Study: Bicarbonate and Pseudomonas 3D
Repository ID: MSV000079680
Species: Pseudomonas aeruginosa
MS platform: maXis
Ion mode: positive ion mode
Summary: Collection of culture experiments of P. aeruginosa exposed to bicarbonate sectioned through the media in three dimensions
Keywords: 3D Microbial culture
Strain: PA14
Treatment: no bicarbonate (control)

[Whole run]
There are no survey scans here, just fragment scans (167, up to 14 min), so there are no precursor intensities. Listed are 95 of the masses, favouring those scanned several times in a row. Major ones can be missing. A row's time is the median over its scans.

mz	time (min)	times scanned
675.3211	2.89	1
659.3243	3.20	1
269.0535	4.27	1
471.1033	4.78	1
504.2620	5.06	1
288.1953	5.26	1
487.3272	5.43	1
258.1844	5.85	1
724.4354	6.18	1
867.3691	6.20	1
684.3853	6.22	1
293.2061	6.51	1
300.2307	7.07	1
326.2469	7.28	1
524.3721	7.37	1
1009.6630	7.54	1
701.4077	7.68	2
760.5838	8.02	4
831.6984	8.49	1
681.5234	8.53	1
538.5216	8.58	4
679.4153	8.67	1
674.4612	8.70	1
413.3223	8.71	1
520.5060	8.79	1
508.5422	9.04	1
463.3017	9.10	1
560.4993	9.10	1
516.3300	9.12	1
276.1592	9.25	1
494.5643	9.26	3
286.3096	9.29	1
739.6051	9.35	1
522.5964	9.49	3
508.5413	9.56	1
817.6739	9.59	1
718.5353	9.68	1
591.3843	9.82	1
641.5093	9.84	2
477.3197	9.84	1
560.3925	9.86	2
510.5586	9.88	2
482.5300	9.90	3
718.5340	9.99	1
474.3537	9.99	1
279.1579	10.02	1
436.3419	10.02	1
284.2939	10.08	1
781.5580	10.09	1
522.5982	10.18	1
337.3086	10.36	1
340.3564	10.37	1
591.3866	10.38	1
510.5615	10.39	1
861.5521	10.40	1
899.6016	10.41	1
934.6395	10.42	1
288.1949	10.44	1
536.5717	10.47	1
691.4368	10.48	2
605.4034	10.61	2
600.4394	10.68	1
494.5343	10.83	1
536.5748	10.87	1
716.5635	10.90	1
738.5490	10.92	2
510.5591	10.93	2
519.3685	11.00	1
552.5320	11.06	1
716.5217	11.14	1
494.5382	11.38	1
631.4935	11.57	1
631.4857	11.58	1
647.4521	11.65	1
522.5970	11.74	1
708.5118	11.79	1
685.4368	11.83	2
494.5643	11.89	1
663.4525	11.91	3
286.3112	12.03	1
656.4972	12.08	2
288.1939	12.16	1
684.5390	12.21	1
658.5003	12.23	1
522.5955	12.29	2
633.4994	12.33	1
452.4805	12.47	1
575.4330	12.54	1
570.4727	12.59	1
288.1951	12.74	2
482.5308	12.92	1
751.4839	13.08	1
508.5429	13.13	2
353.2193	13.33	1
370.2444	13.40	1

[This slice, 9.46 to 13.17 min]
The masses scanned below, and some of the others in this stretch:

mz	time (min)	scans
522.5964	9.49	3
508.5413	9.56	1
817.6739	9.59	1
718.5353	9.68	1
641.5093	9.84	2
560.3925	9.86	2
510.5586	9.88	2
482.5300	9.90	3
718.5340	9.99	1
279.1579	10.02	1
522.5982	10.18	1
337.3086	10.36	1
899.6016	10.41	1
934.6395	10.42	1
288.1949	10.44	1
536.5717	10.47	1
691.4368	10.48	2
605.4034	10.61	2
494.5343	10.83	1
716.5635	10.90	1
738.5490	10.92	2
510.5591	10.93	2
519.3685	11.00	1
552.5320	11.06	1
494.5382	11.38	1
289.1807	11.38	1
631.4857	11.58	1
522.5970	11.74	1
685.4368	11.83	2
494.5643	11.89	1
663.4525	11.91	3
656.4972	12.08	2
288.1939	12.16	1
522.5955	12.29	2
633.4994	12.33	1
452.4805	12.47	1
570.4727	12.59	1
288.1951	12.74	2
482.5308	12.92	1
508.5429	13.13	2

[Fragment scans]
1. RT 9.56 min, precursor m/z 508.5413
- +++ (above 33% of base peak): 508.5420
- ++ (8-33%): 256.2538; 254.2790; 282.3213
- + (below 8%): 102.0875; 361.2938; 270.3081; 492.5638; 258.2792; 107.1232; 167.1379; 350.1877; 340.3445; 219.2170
Tentative composition C34H70NO+. A better scan would help confirm this.

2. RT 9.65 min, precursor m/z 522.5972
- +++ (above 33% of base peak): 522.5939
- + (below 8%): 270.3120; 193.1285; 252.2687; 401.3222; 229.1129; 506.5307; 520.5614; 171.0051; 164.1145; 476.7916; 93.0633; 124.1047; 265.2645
Tentative composition C36H76N+.

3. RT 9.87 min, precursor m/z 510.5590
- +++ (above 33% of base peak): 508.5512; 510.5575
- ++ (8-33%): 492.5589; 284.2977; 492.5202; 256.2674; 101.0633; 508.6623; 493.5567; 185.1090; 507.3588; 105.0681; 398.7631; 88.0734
Tentative composition C34H72NO+. A better scan would help confirm this. Much of the strong signal is not assigned to this ion.

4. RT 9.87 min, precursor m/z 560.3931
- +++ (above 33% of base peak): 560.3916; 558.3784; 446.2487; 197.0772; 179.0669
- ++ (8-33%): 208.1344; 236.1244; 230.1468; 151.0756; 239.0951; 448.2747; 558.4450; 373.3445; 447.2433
Tentative composition C31H55NNaO6+. A better scan would help confirm this.

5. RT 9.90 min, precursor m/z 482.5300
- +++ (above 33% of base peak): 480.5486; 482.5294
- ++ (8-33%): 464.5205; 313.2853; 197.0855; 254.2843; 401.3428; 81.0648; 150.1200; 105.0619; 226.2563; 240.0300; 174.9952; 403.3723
The ion is C32H68NO+. A better scan would help confirm this. Much of the strong signal is not assigned to this ion.

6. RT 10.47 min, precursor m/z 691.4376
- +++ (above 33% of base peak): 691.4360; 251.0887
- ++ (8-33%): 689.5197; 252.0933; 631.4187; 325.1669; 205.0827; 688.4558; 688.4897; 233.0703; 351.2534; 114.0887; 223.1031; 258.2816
Tentative composition C37H64NaO10+. A better scan would help confirm this.

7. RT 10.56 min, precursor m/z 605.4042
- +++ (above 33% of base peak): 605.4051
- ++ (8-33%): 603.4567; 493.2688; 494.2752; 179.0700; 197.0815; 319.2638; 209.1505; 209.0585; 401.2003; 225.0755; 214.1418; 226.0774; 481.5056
Tentative composition C33H58NaO8+. This ion alone may not settle the call.

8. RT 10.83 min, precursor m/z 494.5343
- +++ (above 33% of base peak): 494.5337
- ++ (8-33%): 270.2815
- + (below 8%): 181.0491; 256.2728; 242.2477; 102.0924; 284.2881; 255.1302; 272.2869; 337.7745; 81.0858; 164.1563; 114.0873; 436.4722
By mass alone: 102.0924 C5H12NO+.

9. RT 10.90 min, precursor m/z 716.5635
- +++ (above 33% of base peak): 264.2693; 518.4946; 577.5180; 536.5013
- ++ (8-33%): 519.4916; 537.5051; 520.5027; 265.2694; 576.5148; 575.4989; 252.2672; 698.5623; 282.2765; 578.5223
Likely the lipid HexCer 34:1;O3 (C40H77NO9, [M+H]+). Confidence 0.75.
Assigned peaks:
  577.5180 = C37H69O4+ (C3H9NO5 lost)
  576.5148 = C33H70NO6+ (C7H8O3 lost)
  575.4989 = C37H67O4+
  537.5051 = C38H65O+
  536.5013 = C34H66NO3+ (C6H12O6 lost)
  520.5027 = C38H64+•
  519.4916 = C38H63+
  518.4946 = C34H64NO2+ (C6H14O7 lost)
  282.2765 = C18H36NO+
  264.2693 = C18H34N+
  252.2672 = C17H34N+

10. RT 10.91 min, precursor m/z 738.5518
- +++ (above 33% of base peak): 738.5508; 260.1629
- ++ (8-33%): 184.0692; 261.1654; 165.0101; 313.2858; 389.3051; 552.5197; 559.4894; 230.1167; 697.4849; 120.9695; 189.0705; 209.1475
Appears at about the same time as scan 9, and the two masses fit one molecule, C40H77NO9, as [M+H]+ there and [M+Na]+ here. That would make the ion C40H77NNaO9+.

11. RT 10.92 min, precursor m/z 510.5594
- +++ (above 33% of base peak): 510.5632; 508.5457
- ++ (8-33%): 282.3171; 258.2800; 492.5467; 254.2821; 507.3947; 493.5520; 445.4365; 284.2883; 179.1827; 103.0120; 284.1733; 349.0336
Tentative composition C34H72NO+. A better scan would help confirm this.

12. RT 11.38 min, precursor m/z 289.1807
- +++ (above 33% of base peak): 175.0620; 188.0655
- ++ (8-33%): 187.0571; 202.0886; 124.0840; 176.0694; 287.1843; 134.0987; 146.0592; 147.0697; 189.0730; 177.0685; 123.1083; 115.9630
Tentative composition C18H25O3+. This spectrum alone may not be enough to confirm it. Much of the strong signal is not assigned to this ion.

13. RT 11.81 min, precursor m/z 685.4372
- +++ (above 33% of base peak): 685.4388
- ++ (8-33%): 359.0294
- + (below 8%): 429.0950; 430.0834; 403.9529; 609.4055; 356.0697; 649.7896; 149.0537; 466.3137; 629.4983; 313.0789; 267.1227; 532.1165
Tentative composition C42H63NaO4P+. This ion alone may not settle the call.

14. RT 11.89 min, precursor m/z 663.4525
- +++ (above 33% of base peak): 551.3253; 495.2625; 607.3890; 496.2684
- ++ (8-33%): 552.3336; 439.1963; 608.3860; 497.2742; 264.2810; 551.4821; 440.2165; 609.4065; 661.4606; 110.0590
Tentatively Tris(2,4-di-tert-butylphenyl)phosphate, CC(C)(C)c1ccc(OP(=O)(Oc2ccc(C(C)(C)C)cc2C(C)(C)C)Oc2ccc(C(C)(C)C)cc2C(C)(C)C)c(C(C)(C)C)c1 or a related isomer (C42H63O4P, [M+H]+). Confidence 0.59. Likely class: Organic phosphoric acids and derivatives.
Chance of each structure for C42H63O4P [M+H]+:
  Tris(2,4-di-tert-butylphenyl)phosphate, CC(C)(C)c1ccc(OP(=O)(Oc2ccc(C(C)(C)C)cc2C(C)(C)C)Oc2ccc(C(C)(C)C)cc2C(C)(C)C)c(C(C)(C)C)c1: 0.43
  something else: 0.57
Assigned peaks:
  609.4065 = C38H58O4P+ (C4H6 lost)
  607.3890 = C38H56O4P+ (C4H8 lost)
  552.3336 = C34H49O4P+•
  551.3253 = C34H48O4P+ (C8H16 lost)
  495.2625 = C30H40O4P+ (C12H24 lost)

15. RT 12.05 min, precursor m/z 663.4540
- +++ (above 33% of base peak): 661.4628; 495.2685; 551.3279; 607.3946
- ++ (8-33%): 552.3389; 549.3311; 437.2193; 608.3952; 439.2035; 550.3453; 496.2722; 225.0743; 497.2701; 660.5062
C42H64O4P+; most likely C42H63O4P as [M+H]+. No structure assigned. Confidence 0.83. Likely class: Organic phosphoric acids and derivatives.
Chance of each structure for C42H63O4P [M+H]+:
  Tris(2,4-di-tert-butylphenyl)phosphate, CC(C)(C)c1ccc(OP(=O)(Oc2ccc(C(C)(C)C)cc2C(C)(C)C)Oc2ccc(C(C)(C)C)cc2C(C)(C)C)c(C(C)(C)C)c1: 0.43
  tris(2,6-ditert-butylphenyl) phosphate, CC(C)(C)c1cccc(C(C)(C)C)c1OP(=O)(Oc1c(C(C)(C)C)cccc1C(C)(C)C)Oc1c(C(C)(C)C)cccc1C(C)(C)C: 0.08
  something else: 0.49
Assigned peaks:
  608.3952 = C38H57O4P+•
  607.3946 = C38H56O4P+ (C4H8 lost)
  552.3389 = C34H49O4P+•
  551.3279 = C34H48O4P+ (C8H16 lost)
  495.2685 = C30H40O4P+ (C12H24 lost)
  439.2035 = C26H32O4P+

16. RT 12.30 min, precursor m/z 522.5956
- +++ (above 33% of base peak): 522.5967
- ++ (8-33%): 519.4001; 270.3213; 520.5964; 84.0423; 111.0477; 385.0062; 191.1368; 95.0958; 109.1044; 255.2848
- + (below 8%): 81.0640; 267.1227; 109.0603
Tentative composition C36H76N+. A better scan would help confirm this.

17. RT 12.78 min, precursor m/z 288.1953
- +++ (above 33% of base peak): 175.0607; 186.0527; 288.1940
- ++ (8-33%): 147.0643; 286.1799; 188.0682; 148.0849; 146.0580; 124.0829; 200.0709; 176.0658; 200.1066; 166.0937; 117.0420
The ion is C18H26NO2+. A better scan would help confirm this. Much of the strong signal is not assigned to this ion.

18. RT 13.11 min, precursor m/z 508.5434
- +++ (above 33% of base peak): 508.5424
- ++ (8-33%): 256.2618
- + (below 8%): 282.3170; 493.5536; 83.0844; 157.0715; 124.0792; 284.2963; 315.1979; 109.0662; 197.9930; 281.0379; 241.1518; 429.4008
Tentative composition C34H70NO+. A better scan would help confirm this.

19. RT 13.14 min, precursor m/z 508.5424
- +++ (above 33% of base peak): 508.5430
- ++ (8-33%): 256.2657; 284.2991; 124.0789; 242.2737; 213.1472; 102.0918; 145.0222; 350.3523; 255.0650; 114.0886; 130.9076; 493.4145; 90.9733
Tentative composition C34H70NO+. A better scan would help confirm this.

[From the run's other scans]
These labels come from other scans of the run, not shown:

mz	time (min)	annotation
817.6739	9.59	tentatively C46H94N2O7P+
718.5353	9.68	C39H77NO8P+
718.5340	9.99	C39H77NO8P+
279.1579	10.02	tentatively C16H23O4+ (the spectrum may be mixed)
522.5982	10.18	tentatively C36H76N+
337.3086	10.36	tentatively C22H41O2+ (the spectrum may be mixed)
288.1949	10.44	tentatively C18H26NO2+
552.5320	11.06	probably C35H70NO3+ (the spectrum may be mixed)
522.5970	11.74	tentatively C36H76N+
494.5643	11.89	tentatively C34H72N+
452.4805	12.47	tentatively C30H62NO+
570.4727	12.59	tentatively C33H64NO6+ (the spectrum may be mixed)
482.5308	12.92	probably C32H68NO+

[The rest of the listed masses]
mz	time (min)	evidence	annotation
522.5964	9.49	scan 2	tentatively C36H76N+
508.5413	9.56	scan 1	tentatively C34H70NO+
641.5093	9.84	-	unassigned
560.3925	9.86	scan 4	tentatively C31H55NNaO6+
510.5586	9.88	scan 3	tentatively C34H72NO+ (the spectrum may be mixed)
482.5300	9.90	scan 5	probably C32H68NO+ (the spectrum may be mixed)
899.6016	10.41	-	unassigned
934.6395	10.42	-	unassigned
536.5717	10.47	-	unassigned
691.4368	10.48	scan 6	tentatively C37H64NaO10+
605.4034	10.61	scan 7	tentatively C33H58NaO8+
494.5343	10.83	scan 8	unassigned
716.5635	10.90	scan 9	likely HexCer 34:1;O3, C40H77NO9 [M+H]+
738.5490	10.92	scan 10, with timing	probably [M+Na]+ of the molecule that gives 716.5635 (likely HexCer 34:1;O3)
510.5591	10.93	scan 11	tentatively C34H72NO+
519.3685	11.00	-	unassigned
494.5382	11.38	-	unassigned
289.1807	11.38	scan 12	tentatively C18H25O3+ (the spectrum may be mixed)
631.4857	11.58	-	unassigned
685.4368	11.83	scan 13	tentatively C42H63NaO4P+
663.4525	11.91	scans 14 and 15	tentatively Tris(2,4-di-tert-butylphenyl)phosphate or an isomer, C42H63O4P [M+H]+, usually a lab contaminant
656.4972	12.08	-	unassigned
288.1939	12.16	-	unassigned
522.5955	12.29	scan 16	tentatively C36H76N+
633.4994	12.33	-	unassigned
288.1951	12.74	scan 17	probably C18H26NO2+ (the spectrum may be mixed)
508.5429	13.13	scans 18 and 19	tentatively C34H70NO+

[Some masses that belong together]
- At 10.90 min, 2 masses probably come from one molecule, likely HexCer 34:1;O3 (C40H77NO9): 716.5635 [M+H]+ and 738.5490 [M+Na]+.